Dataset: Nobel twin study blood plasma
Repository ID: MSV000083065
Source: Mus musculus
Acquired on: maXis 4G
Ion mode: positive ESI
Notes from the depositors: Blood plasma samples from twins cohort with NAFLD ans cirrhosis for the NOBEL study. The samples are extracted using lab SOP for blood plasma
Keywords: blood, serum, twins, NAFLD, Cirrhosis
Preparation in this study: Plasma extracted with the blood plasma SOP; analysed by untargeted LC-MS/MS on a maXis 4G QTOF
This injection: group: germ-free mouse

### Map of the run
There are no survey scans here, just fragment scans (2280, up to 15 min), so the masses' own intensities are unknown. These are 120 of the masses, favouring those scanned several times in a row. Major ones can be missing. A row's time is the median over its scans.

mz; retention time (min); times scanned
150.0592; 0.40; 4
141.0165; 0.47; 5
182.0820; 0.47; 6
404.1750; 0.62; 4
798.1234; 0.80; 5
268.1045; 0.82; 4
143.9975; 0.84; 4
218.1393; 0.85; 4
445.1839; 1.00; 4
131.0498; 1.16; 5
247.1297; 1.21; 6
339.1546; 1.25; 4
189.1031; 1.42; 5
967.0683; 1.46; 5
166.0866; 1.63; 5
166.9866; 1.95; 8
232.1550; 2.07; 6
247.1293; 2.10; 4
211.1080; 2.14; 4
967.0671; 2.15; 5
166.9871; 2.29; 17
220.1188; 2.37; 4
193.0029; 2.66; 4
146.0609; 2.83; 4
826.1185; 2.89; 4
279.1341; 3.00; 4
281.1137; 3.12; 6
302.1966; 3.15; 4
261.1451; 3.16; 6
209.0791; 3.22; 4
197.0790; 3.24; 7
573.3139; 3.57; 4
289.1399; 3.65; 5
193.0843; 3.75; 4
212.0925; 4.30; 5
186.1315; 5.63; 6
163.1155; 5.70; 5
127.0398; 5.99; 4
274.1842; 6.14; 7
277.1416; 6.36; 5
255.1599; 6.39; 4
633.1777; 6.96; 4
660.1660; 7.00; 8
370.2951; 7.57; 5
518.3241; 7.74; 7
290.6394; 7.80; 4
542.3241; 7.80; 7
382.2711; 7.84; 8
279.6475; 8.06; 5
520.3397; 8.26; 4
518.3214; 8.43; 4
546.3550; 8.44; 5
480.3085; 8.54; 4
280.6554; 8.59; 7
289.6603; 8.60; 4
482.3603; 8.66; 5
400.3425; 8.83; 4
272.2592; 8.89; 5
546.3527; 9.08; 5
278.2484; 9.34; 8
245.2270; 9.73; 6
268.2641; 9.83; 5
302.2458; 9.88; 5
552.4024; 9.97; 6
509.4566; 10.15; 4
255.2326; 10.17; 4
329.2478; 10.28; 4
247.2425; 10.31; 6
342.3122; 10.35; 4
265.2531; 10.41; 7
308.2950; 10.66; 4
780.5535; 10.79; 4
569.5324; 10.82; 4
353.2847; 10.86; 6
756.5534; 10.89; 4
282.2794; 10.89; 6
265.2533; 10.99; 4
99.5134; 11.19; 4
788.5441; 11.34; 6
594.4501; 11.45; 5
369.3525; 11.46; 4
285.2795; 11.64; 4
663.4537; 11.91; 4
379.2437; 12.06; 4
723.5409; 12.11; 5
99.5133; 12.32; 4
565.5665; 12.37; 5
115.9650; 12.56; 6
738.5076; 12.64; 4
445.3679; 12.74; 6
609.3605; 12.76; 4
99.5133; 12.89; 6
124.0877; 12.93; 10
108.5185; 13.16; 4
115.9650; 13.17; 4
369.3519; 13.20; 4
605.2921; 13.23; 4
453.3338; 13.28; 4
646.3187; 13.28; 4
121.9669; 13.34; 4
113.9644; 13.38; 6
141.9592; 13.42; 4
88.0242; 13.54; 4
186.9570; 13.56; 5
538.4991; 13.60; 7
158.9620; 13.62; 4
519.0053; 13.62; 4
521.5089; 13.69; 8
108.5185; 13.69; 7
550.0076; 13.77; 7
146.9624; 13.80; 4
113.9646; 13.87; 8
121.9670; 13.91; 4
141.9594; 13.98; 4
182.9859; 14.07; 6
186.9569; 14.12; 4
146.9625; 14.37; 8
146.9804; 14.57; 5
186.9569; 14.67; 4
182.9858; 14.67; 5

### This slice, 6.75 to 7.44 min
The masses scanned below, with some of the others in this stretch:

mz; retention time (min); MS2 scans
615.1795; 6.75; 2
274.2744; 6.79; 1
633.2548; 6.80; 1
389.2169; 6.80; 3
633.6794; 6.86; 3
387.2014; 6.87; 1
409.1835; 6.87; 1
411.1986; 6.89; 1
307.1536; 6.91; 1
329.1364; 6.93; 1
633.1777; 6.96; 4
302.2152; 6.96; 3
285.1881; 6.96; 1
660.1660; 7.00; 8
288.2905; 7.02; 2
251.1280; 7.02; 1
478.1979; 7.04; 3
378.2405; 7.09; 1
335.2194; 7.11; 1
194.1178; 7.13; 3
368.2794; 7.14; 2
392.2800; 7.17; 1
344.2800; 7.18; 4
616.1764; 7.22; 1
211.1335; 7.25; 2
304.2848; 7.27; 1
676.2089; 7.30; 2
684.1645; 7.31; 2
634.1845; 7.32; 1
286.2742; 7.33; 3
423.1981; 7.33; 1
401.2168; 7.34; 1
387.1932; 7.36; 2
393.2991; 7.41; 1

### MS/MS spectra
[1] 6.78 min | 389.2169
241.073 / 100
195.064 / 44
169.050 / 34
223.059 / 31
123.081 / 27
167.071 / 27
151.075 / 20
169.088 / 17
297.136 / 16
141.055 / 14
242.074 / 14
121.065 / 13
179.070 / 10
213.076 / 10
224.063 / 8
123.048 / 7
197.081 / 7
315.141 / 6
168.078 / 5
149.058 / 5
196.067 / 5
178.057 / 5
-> Likely formula C19H32O8 ([M+H]+, ion C19H33O8+).

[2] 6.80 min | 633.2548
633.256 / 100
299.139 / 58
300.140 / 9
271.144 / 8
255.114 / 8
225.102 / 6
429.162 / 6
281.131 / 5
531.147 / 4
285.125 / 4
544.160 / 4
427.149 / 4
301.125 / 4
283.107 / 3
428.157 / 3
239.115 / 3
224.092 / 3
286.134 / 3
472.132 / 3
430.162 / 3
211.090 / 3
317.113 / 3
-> Tentative composition C33H37N4O9+.
Peaks: m/z 633.256 C33H37N4O9+ precursor; m/z 430.162 C21H24N3O7+; m/z 429.162 C17H25N4O9+; m/z 427.149 C17H23N4O9+; m/z 299.139 C14H21NO6+•; m/z 285.125 C16H17N2O3+; m/z 271.144 C13H21NO5+•; m/z 255.114 C15H15N2O2+; m/z 239.115 C10H15N4O3+; m/z 224.092 C11H14NO4+

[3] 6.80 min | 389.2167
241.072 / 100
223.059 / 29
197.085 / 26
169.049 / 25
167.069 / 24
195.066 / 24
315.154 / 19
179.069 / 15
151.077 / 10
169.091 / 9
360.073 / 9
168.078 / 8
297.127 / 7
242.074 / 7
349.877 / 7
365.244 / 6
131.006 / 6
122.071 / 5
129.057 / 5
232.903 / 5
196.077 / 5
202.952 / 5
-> Tentative composition C19H33O8+. This scan alone may not settle the call. Much of the strong signal is not assigned to this ion.

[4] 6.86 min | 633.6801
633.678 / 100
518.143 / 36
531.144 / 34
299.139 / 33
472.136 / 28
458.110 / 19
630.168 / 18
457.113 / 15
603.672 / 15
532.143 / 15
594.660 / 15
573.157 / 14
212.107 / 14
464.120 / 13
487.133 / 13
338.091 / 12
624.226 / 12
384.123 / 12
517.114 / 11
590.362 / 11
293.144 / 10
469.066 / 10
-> Neutral losses: CH2O to 603.672. Formula: undetermined. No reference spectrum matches.

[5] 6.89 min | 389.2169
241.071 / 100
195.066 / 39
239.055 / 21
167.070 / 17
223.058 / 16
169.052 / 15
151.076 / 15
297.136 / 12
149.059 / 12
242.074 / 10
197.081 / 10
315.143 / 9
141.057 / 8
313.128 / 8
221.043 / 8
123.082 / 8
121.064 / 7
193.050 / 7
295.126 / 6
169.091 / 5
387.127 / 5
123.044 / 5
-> Tentative composition C19H33O8+. This scan alone may not settle the call. Much of the strong signal is not assigned to this ion.

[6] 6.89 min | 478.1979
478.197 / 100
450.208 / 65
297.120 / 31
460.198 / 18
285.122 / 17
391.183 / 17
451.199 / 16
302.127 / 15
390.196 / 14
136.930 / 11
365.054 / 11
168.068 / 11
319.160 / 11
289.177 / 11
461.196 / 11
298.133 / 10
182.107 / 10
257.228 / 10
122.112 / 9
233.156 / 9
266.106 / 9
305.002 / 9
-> Tentative composition C26H28N3O6+. This scan alone may not settle the call.

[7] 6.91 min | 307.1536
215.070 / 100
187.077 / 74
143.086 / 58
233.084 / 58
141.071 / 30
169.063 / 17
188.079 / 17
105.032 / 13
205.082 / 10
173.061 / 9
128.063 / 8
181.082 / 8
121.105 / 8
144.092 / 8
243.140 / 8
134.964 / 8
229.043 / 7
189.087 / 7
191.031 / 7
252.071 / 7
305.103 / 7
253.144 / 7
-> The ion is C17H23O5+. Much of the strong signal is not assigned to this ion.

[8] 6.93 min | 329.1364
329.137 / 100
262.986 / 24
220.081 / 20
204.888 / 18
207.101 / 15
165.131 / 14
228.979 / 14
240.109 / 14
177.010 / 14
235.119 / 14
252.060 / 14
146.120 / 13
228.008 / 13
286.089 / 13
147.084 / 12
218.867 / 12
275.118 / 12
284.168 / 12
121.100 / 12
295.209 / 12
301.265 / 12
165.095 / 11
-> The ion is C17H22NaO5+. This ion alone may not settle the call. Much of the strong signal is not assigned to this ion.

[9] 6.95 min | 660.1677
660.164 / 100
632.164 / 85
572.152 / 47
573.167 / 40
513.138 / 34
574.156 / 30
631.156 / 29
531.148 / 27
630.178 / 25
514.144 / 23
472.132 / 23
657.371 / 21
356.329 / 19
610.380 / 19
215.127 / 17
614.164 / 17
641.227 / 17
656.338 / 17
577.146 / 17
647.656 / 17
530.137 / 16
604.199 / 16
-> Neutral losses: CH2O2 to 614.164. Ranked ion formulas (unconfirmed): C30H34N3O10S2+ 0.16. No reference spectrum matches.

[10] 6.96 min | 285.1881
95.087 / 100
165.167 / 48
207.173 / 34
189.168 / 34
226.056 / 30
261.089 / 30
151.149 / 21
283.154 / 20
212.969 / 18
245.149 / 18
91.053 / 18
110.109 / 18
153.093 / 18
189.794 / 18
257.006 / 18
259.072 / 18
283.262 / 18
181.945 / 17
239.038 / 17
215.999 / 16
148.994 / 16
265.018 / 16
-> The ion is C16H29O2S+. This ion alone may not settle the call. Much of the strong signal is not assigned to this ion.

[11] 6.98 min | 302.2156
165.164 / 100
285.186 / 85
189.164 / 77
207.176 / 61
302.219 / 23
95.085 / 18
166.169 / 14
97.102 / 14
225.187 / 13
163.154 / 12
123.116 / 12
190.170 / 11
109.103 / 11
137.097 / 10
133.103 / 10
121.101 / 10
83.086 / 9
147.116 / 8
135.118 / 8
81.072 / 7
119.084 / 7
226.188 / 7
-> Small ions: 97.102 C7H13+, 83.086 C6H11+. Formula: undetermined. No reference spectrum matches.

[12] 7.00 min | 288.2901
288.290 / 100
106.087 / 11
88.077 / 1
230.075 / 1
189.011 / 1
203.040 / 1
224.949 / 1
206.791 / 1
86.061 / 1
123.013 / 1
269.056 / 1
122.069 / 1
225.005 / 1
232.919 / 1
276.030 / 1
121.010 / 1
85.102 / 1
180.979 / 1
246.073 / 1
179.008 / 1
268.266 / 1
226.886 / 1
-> The ion is C17H38NO2+.
Candidates for C17H34O2 [M+NH4]+, with the chance of each: Methyl hexadecanoate, CCCCCCCCCCCCCCCC(=O)OC 26%; FA 17:0, CCCCCCCCCCCCCCCCC(=O)O 16%; something else 58%
Peaks: m/z 288.290 C17H38NO2+ precursor; m/z 106.087 C4H12NO2+ loss of C13H26; m/z 88.077 C4H10NO+; m/z 86.061 C4H8NO+; m/z 85.102 C6H13+

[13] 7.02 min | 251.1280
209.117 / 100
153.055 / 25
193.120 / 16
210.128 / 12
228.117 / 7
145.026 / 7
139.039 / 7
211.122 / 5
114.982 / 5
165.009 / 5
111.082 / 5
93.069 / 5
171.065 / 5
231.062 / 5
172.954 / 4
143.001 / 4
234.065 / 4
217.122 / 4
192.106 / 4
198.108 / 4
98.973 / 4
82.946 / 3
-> The ion is C14H19O4+. This scan alone may not settle the call.

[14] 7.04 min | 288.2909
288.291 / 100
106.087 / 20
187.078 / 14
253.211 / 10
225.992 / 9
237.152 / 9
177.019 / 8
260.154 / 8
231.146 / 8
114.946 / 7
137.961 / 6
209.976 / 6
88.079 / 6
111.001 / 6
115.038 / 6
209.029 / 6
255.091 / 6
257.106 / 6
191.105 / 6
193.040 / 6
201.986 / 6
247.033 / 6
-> Tentative composition C17H38NO2+. This scan alone may not settle the call.

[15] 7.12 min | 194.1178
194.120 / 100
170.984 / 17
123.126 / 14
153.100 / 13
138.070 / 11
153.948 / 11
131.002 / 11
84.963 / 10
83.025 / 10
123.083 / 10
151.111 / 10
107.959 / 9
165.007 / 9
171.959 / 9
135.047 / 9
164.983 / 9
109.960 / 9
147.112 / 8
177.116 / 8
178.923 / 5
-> Tentative composition C11H16NO2+. This scan alone may not settle the call.

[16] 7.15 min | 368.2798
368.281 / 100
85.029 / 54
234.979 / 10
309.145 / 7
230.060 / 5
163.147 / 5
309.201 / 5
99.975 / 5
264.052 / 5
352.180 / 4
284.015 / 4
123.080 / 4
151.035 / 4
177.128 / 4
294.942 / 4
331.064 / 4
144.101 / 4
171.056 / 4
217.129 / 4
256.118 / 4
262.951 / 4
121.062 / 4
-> Tentative composition C21H38NO4+.
Peaks: m/z 368.281 C21H38NO4+ precursor; m/z 177.128 C12H17O+ loss of C9H21NO3; m/z 85.029 C4H5O2+

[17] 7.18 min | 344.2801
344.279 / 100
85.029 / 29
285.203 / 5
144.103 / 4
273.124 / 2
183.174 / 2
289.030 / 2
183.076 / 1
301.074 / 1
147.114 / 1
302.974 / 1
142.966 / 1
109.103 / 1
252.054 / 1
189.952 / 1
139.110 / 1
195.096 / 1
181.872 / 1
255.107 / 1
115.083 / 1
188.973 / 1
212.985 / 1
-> Small ions: 144.103 C7H14NO2+, 85.029 C4H5O2+. Ranked ion formulas (unconfirmed): C19H38NO4+ 0.11. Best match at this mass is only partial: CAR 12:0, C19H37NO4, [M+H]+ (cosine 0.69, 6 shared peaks).

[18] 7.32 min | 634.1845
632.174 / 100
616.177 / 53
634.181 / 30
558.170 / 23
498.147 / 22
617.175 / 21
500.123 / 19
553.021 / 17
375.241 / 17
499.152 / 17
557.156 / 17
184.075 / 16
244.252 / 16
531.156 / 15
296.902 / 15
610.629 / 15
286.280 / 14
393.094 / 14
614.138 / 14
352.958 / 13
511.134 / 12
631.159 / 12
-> Formula only (level 4): C29H34BrF2N5O4, [M+H]+.
Peaks: m/z 634.181 C29H35BrF2N5O4+ precursor; m/z 616.177 C29H33BrF2N5O3+ loss of H2O; m/z 511.134 C26H26BrF2N4+ loss of C3H9NO4; m/z 184.075 C10H8N4+•

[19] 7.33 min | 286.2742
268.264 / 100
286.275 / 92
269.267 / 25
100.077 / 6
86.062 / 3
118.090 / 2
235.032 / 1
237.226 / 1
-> Likely formula C17H35NO2 ([M+H]+, ion C17H36NO2+).
Peaks: m/z 286.275 C17H36NO2+ precursor; m/z 268.264 C17H34NO+ loss of H2O; m/z 100.077 C5H10NO+ loss of C12H26O

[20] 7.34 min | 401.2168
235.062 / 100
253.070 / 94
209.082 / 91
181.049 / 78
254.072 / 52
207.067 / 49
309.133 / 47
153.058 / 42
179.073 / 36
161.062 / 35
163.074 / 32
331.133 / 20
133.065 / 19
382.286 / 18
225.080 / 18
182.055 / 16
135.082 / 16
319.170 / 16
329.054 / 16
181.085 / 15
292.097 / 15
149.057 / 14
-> Tentative composition C20H33O8+. Much of the strong signal is not assigned to this ion.

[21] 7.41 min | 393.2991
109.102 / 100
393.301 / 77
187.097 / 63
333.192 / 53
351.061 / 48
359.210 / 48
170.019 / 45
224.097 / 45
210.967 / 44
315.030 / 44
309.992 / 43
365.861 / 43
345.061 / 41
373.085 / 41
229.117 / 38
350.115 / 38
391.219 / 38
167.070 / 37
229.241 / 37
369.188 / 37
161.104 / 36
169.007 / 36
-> Tentative composition C24H41O4+. Much of the strong signal is not assigned to this ion.

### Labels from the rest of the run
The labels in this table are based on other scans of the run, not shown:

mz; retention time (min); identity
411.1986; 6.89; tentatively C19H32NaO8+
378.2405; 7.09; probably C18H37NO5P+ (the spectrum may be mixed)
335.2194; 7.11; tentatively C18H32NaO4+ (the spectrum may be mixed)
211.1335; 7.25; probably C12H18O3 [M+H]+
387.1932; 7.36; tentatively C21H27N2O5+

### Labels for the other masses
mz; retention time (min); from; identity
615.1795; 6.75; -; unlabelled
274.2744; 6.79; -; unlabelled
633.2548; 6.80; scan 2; tentatively C33H37N4O9+
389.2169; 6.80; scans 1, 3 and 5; probably C19H32O8 [M+H]+
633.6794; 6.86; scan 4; unlabelled
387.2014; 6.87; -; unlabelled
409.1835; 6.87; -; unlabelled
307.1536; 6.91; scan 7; probably C17H23O5+ (the spectrum may be mixed)
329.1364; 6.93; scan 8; probably C17H22NaO5+ (the spectrum may be mixed)
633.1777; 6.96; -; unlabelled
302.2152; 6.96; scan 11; unlabelled
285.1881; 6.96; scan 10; probably C16H29O2S+ (the spectrum may be mixed)
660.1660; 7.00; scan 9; unlabelled
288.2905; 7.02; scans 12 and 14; C17H38NO2+
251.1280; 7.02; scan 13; probably C14H19O4+
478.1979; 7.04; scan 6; tentatively C26H28N3O6+
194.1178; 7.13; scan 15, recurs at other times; tentatively C11H16NO2+ (perhaps background, or a peak's tail)
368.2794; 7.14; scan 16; tentatively C21H38NO4+
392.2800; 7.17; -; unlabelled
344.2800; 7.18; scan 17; unlabelled
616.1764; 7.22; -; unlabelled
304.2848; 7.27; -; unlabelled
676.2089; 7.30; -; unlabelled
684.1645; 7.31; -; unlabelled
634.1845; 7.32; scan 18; probably C29H34BrF2N5O4 [M+H]+
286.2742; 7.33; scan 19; probably C17H35NO2 [M+H]+
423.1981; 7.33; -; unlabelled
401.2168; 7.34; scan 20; tentatively C20H33O8+ (the spectrum may be mixed)
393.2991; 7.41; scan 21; tentatively C24H41O4+ (the spectrum may be mixed)